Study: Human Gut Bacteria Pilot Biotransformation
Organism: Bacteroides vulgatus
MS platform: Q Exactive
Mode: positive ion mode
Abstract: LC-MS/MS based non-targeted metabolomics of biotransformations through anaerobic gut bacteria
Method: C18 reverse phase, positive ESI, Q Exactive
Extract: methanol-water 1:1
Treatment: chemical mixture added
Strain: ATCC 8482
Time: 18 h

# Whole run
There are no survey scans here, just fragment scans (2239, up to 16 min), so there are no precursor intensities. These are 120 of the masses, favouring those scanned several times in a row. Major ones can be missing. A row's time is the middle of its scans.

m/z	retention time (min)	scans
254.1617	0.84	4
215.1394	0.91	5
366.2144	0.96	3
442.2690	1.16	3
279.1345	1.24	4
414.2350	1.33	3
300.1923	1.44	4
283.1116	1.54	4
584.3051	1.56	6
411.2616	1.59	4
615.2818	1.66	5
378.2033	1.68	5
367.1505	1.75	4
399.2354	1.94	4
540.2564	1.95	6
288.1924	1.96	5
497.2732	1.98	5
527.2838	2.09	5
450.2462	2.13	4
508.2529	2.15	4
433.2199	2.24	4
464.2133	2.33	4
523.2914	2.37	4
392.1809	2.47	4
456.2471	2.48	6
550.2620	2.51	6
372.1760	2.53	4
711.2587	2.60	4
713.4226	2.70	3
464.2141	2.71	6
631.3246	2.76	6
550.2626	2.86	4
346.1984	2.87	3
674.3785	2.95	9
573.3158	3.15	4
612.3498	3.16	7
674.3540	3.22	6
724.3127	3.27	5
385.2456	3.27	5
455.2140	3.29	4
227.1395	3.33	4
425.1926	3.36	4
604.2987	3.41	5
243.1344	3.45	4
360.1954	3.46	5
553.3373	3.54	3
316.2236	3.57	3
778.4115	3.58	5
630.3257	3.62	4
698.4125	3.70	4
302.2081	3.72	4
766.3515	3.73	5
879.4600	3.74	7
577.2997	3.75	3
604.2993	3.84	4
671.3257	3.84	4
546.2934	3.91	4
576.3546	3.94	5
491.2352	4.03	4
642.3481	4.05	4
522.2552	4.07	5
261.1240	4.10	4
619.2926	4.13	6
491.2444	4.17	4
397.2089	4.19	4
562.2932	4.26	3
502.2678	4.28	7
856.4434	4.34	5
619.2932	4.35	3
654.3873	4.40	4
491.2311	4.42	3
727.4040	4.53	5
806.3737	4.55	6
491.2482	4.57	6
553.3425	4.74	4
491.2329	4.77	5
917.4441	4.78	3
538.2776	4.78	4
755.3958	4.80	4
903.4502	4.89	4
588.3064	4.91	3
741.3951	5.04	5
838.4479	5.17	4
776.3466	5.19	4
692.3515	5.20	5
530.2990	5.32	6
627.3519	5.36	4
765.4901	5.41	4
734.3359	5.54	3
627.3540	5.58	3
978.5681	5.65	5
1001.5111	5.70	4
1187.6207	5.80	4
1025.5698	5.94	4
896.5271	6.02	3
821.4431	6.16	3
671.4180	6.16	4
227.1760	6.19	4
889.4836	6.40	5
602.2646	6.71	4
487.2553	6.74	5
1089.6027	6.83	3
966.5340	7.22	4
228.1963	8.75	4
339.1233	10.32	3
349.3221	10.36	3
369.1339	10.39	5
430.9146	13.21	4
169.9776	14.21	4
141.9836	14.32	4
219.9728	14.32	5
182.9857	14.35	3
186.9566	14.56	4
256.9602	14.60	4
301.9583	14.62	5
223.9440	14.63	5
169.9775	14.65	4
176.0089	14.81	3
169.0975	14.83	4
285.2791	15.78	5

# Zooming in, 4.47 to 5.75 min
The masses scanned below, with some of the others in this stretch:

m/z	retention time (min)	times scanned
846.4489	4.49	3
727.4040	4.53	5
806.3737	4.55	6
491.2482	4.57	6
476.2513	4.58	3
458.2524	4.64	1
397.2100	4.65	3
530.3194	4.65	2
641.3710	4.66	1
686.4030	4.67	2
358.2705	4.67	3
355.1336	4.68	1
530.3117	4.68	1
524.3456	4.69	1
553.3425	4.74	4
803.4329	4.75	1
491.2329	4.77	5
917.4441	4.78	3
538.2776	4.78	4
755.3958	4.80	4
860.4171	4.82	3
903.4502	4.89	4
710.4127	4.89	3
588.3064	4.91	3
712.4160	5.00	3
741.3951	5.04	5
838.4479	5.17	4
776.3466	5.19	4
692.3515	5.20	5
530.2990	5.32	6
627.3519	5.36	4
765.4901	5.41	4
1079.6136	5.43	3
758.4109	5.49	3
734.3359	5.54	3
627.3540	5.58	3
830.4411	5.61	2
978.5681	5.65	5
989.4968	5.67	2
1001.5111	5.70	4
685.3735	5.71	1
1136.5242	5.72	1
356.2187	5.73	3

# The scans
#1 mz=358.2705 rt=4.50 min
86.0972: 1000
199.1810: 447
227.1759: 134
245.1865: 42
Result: C18H36N3O4+; most likely C18H35N3O4 as [M+H]+. No structure assigned. (p = 0.98).
Candidates for C18H35N3O4 [M+H]+, with the chance of each:
  Leu-leu-leu, CC(C)CC(N)C(=O)NC(CC(C)C)C(=O)NC(CC(C)C)C(=O)O, p=0.15
  Ile-Ile-Ile, CCC(C)C(N)C(=O)NC(C(=O)NC(C(=O)O)C(C)CC)C(C)CC, p=0.04
  other, p=0.81
Peak formulas, by exact mass:
  245.1865 C12H25N2O3+
  227.1759 C12H23N2O2+
  199.1810 C11H23N2O+
  86.0972 C5H12N+

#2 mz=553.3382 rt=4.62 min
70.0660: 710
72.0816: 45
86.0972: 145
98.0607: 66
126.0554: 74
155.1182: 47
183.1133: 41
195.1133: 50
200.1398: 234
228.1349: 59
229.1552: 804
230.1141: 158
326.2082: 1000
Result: [M+H]+ of C26H44N6O7; a weak lead is CCC(C)C(NC(=O)C(N)CC(N)=O)C(=O)N1CCCC1C(=O)N1CCCC1C(=O)NC(CC(C)C)C(=O)O or something close to it. A better scan would help confirm this. (p = 0.51).
Candidates for C26H44N6O7 [M+H]+, with the chance of each:
  CCC(C)C(NC(=O)C(N)CC(N)=O)C(=O)N1CCCC1C(=O)N1CCCC1C(=O)NC(CC(C)C)C(=O)O, p=0.25
  CCC(C)C(NC(=O)C1CCCN1C(=O)C1CCCN1C(=O)C(NC(=O)C(N)CC(N)=O)C(C)CC)C(=O)O (in silico), p=0.07
  other, p=0.68
Peak formulas, by exact mass:
  326.2082 C16H28N3O4+
  230.1141 C9H16N3O4+
  229.1552 C11H21N2O3+
  228.1349 C10H18N3O3+
  200.1398 C9H18N3O2+
  195.1133 C10H15N2O2+
  183.1133 C9H15N2O2+
  155.1182 C8H15N2O+
  126.0554 C6H8NO2+
  98.0607 C5H8NO+
  86.0972 C5H12N+
  72.0816 C4H10N+
  70.0660 C4H8N+

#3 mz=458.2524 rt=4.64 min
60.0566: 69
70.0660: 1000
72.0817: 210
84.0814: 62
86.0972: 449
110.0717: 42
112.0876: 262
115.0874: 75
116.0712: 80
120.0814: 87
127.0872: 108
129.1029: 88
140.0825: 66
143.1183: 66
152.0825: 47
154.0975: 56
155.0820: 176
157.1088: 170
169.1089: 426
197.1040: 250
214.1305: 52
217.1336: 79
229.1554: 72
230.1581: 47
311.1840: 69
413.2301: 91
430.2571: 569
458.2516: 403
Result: Tentative composition C22H32N7O4+. (p = 0.80).
Candidates for C22H31N7O4 [M+H]+, with the chance of each:
  N=C(N)NCCCC1NC(=O)CNC(=O)C2CCCN2C(=O)C(Cc2ccccc2)NC1=O (in silico), p=0.08
  N=C(N)NCCCC1NC(=O)C(Cc2ccccc2)NC(=O)C2CCCN2C(=O)CNC1=O (in silico), p=0.04
  other, p=0.88
Peak formulas, by exact mass:
  458.2516 C22H32N7O4+ (precursor)
  430.2571 C21H32N7O3+ (CO lost)
  413.2301 C21H29N6O3+ (CH3NO lost)
  311.1840 C13H23N6O3+
  229.1554 C11H21N2O3+
  217.1336 C13H17N2O+
  214.1305 C8H16N5O2+
  197.1040 C8H13N4O2+
  169.1089 C7H13N4O+
  157.1088 C6H13N4O+
  155.0820 C7H11N2O2+
  154.0975 C7H12N3O+
  152.0825 C7H10N3O+
  143.1183 C7H15N2O+
  140.0825 C6H10N3O+
  129.1029 C6H13N2O+
  127.0872 C6H11N2O+
  120.0814 C8H10N+
  116.0712 C5H10NO2+
  115.0874 C5H11N2O+
  112.0876 C5H10N3+
  110.0717 C5H8N3+
  86.0972 C5H12N+
  84.0814 C5H10N+
  72.0817 C4H10N+
  70.0660 C4H8N+

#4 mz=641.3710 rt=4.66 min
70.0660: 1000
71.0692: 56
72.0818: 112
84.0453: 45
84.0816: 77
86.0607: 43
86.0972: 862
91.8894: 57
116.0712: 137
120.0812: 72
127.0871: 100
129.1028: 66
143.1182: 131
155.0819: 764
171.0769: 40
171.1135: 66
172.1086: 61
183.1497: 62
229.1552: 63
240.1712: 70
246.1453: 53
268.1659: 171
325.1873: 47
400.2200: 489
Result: Low-mass fragments fit 172.1086 C7H14N3O2+, 171.1135 C8H15N2O2+, 155.0819 C7H11N2O2+, 143.1182 C7H15N2O+, 129.1028 C6H13N2O+, 127.0871 C6H11N2O+, 120.0812 C8H10N+, 116.0712 C5H10NO2+, 86.0972 C5H12N+, 84.0816 C5H10N+. Often a marker: 86.0972 (leucine or isoleucine immonium); isomers are possible. No formula scored well. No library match.

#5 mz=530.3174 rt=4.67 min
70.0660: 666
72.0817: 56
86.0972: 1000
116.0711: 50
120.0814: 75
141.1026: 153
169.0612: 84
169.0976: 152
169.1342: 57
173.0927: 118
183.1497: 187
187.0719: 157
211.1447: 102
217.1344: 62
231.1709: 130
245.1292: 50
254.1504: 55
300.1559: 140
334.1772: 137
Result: C24H44N5O8+; most likely C24H43N5O8 as [M+H]+. No structure assigned. A better scan would help confirm this. (p = 0.87).
Peak formulas, by exact mass:
  300.1559 C13H22N3O5+
  254.1504 C12H20N3O3+
  245.1292 C14H17N2O2+
  231.1709 C11H23N2O3+
  217.1344 C13H17N2O+
  211.1447 C11H19N2O2+
  187.0719 C7H11N2O4+
  183.1497 C10H19N2O+
  173.0927 C7H13N2O3+
  169.1342 C9H17N2O+
  169.0976 C8H13N2O2+
  169.0612 C7H9N2O3+
  141.1026 C7H13N2O+
  120.0814 C8H10N+
  116.0711 C5H10NO2+
  86.0972 C5H12N+
  72.0817 C4H10N+
  70.0660 C4H8N+

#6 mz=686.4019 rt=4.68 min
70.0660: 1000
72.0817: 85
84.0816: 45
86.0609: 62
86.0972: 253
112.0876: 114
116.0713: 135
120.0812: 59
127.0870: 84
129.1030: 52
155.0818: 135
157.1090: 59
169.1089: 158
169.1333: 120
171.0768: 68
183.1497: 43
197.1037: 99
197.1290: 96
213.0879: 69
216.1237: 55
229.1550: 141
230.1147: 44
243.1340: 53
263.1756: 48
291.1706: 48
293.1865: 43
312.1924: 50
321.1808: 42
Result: Tentative composition C33H52N9O7+. (p = 0.76).
Peak formulas, by exact mass:
  312.1924 C15H26N3O4+
  293.1865 C16H25N2O3+
  291.1706 C16H23N2O3+
  263.1756 C15H23N2O2+
  243.1340 C11H19N2O4+
  229.1550 C11H21N2O3+
  216.1237 C10H18NO4+
  213.0879 C9H13N2O4+
  197.1290 C10H17N2O2+
  197.1037 C8H13N4O2+
  183.1497 C10H19N2O+
  171.0768 C7H11N2O3+
  169.1333 C9H17N2O+
  169.1089 C7H13N4O+
  157.1090 C6H13N4O+
  155.0818 C7H11N2O2+
  129.1030 C6H13N2O+
  127.0870 C6H11N2O+
  120.0812 C8H10N+
  116.0713 C5H10NO2+
  112.0876 C5H10N3+
  86.0972 C5H12N+
  86.0609 C4H8NO+
  84.0816 C5H10N+
  72.0817 C4H10N+
  70.0660 C4H8N+

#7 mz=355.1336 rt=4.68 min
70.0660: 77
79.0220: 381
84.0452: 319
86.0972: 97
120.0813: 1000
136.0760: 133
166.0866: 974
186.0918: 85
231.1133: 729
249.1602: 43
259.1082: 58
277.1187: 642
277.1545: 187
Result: Low-mass fragments fit 136.0760 C8H10NO+, 120.0813 C8H10N+, 86.0972 C5H12N+, 84.0452 C4H6NO+. Often a marker: 120.0813 (phenylalanine immonium), 84.0452 (glutamate or glutamine fragment); isomers are possible. Ranked ion formulas (unconfirmed): C16H23N2O5S+, score 0.16. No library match.

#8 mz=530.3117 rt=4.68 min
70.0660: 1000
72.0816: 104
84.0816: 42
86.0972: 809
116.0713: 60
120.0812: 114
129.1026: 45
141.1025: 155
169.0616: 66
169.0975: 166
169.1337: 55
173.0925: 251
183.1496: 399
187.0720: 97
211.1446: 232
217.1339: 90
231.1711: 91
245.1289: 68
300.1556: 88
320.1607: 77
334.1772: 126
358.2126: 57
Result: Low-mass fragments fit 173.0925 C7H13N2O3+, 169.0975 C8H13N2O2+, 169.0616 C7H9N2O3+, 141.1025 C7H13N2O+, 120.0812 C8H10N+, 116.0713 C5H10NO2+, 86.0972 C5H12N+, 72.0816 C4H10N+. Often a marker: 86.0972 (leucine or isoleucine immonium); isomers are possible. No formula scored well. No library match.

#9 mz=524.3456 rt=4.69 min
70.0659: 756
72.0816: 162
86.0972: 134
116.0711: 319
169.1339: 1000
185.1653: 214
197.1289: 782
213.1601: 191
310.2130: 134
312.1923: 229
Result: [M+H]+ of C26H45N5O6; a weak lead is CC(C)CC(NC(=O)C(N)C(C)C)C(=O)N1CCCC1C(=O)NC(C(=O)N1CCCC1C(=O)O)C(C)C or something close to it. (p = 0.61). Class: Polypeptides.
Peak formulas, by exact mass:
  312.1923 C15H26N3O4+
  310.2130 C16H28N3O3+
  213.1601 C11H21N2O2+
  197.1289 C10H17N2O2+
  185.1653 C10H21N2O+
  169.1339 C9H17N2O+
  116.0711 C5H10NO2+
  86.0972 C5H12N+
  72.0816 C4H10N+
  70.0659 C4H8N+

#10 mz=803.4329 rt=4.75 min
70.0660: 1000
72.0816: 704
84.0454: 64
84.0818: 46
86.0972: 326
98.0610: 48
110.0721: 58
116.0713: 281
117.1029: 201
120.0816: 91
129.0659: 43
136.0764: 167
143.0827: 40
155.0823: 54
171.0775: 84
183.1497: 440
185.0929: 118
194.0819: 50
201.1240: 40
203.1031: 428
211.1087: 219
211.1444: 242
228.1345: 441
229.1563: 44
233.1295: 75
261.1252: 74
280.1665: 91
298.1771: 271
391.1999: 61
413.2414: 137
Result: Low-mass fragments fit 171.0775 C7H11N2O3+, 155.0823 C7H11N2O2+, 136.0764 C8H10NO+, 120.0816 C8H10N+, 117.1029 C5H13N2O+, 116.0713 C5H10NO2+, 86.0972 C5H12N+. Often a marker: 136.0764 (tyrosine immonium), 86.0972 (leucine or isoleucine immonium); isomers are possible. No formula scored well. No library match.

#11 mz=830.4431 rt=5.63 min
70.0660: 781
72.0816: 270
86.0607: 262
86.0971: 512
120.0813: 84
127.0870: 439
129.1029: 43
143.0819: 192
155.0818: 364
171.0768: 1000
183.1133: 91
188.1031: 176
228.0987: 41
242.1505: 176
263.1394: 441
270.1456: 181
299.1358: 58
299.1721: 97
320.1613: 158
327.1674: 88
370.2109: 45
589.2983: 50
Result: C39H60N9O11+; most likely C39H59N9O11 as [M+H]+. No structure assigned. (p = 0.88).
Peak formulas, by exact mass:
  327.1674 C14H23N4O5+
  320.1613 C16H22N3O4+
  299.1721 C13H23N4O4+
  299.1358 C12H19N4O5+
  270.1456 C12H20N3O4+
  263.1394 C14H19N2O3+
  242.1505 C11H20N3O3+
  228.0987 C9H14N3O4+
  188.1031 C7H14N3O3+
  183.1133 C9H15N2O2+
  171.0768 C7H11N2O3+
  155.0818 C7H11N2O2+
  143.0819 C6H11N2O2+
  129.1029 C6H13N2O+
  127.0870 C6H11N2O+
  120.0813 C8H10N+
  86.0971 C5H12N+
  86.0607 C4H8NO+
  72.0816 C4H10N+
  70.0660 C4H8N+

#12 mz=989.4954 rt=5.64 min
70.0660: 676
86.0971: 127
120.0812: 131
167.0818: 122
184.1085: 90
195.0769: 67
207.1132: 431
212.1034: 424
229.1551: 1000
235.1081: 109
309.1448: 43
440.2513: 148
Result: Tentative composition C45H69N10O15+. (p = 0.81).
Peak formulas, by exact mass:
  309.1448 C15H21N2O5+
  235.1081 C12H15N2O3+
  229.1551 C11H21N2O3+
  212.1034 C9H14N3O3+
  207.1132 C11H15N2O2+
  195.0769 C9H11N2O3+
  184.1085 C8H14N3O2+
  167.0818 C8H11N2O2+
  120.0812 C8H10N+
  86.0971 C5H12N+
  70.0660 C4H8N+

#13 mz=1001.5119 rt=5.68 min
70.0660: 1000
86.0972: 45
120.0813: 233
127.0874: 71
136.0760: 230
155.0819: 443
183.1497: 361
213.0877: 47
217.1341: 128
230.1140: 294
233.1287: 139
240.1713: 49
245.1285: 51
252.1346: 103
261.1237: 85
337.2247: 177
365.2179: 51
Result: [M+H]+ of C50H68N10O12; a weak lead is CCC(C)C(NC(=O)C1CCCN1C(=O)CNC(=O)C1CCCN1C(=O)C(Cc1ccccc1)NC(=O)C1CCCN1C(=O)C(N)Cc1ccc(O)cc1)C(=O)N1CCCC1C(=O)NC(CC(N)=O)C(=O)O or something close to it. (p = 0.51).
Candidates for C50H68N10O12 [M+H]+, with the chance of each:
  CCC(C)C(NC(=O)C1CCCN1C(=O)CNC(=O)C1CCCN1C(=O)C(Cc1ccccc1)NC(=O)C1CCCN1C(=O)C(N)Cc1ccc(O)cc1)C(=O)N1CCCC1C(=O)NC(CC(N)=O)C(=O)O, p=0.41
  other, p=0.59
Peak formulas, by exact mass:
  337.2247 C17H29N4O3+
  261.1237 C14H17N2O3+
  252.1346 C12H18N3O3+
  245.1285 C14H17N2O2+
  240.1713 C12H22N3O2+
  233.1287 C13H17N2O2+
  230.1140 C9H16N3O4+
  217.1341 C13H17N2O+
  213.0877 C9H13N2O4+
  183.1497 C10H19N2O+
  155.0819 C7H11N2O2+
  136.0760 C8H10NO+
  127.0874 C6H11N2O+
  120.0813 C8H10N+
  86.0972 C5H12N+
  70.0660 C4H8N+

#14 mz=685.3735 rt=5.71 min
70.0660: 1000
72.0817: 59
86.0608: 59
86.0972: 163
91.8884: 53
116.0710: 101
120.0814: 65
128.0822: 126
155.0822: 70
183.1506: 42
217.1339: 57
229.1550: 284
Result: Low-mass fragments fit 155.0822 C7H11N2O2+, 128.0822 C5H10N3O+, 120.0814 C8H10N+, 116.0710 C5H10NO2+, 86.0972 C5H12N+, 86.0608 C4H8NO+. Often a marker: 86.0972 (leucine or isoleucine immonium); isomers are possible. No formula scored well. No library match.

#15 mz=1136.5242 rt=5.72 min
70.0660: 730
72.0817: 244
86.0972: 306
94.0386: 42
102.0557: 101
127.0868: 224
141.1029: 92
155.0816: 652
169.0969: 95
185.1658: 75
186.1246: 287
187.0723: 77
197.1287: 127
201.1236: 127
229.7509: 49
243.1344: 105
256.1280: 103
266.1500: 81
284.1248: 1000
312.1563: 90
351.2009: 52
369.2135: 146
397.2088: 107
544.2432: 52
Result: Low-mass fragments fit 155.0816 C7H11N2O2+, 141.1029 C7H13N2O+, 127.0868 C6H11N2O+, 102.0557 C4H8NO2+, 86.0972 C5H12N+. Often a marker: 86.0972 (leucine or isoleucine immonium); isomers are possible. No formula scored well. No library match.

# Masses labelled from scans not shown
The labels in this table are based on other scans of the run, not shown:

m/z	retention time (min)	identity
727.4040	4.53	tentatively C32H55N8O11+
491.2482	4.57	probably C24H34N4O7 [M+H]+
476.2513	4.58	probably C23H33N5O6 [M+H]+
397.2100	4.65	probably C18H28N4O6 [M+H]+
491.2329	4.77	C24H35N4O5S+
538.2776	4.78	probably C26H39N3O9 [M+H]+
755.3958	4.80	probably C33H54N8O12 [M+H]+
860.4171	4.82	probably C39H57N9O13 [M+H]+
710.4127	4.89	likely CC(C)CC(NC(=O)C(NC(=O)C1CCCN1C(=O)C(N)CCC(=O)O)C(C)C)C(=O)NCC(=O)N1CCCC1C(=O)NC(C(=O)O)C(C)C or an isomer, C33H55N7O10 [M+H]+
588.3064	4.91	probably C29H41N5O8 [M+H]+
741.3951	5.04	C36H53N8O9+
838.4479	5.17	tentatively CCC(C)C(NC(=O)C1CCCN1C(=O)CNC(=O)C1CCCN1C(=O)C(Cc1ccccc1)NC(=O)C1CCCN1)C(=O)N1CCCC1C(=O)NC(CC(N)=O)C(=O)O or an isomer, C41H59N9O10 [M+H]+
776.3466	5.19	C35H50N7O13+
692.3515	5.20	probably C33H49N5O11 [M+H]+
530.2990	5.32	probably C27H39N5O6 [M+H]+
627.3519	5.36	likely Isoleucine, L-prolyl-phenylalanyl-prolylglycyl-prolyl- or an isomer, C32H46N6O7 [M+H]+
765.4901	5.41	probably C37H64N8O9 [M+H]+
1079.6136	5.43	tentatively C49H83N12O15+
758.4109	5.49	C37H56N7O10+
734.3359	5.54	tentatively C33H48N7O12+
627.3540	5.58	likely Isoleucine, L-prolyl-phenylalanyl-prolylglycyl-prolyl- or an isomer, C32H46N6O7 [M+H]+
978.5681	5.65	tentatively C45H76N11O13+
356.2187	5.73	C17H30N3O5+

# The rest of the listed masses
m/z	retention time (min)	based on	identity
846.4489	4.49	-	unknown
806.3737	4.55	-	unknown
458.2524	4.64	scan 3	tentatively C22H32N7O4+
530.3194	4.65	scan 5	probably C24H43N5O8 [M+H]+
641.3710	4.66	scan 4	unknown
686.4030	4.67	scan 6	tentatively C33H52N9O7+
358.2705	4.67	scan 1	probably C18H35N3O4 [M+H]+
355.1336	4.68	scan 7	unknown
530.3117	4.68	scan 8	unknown
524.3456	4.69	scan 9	tentatively CC(C)CC(NC(=O)C(N)C(C)C)C(=O)N1CCCC1C(=O)NC(C(=O)N1CCCC1C(=O)O)C(C)C or an isomer, C26H45N5O6 [M+H]+
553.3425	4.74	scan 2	tentatively CCC(C)C(NC(=O)C(N)CC(N)=O)C(=O)N1CCCC1C(=O)N1CCCC1C(=O)NC(CC(C)C)C(=O)O or an isomer, C26H44N6O7 [M+H]+
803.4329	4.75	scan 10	unknown
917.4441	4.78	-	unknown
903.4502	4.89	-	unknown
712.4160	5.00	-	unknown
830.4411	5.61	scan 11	probably C39H59N9O11 [M+H]+
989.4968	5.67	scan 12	tentatively C45H69N10O15+
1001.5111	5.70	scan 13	tentatively CCC(C)C(NC(=O)C1CCCN1C(=O)CNC(=O)C1CCCN1C(=O)C(Cc1ccccc1)NC(=O)C1CCCN1C(=O)C(N)Cc1ccc(O)cc1)C(=O)N1CCCC1C(=O)NC(CC(N)=O)C(=O)O or an isomer, C50H68N10O12 [M+H]+
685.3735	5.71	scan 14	unknown
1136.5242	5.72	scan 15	unknown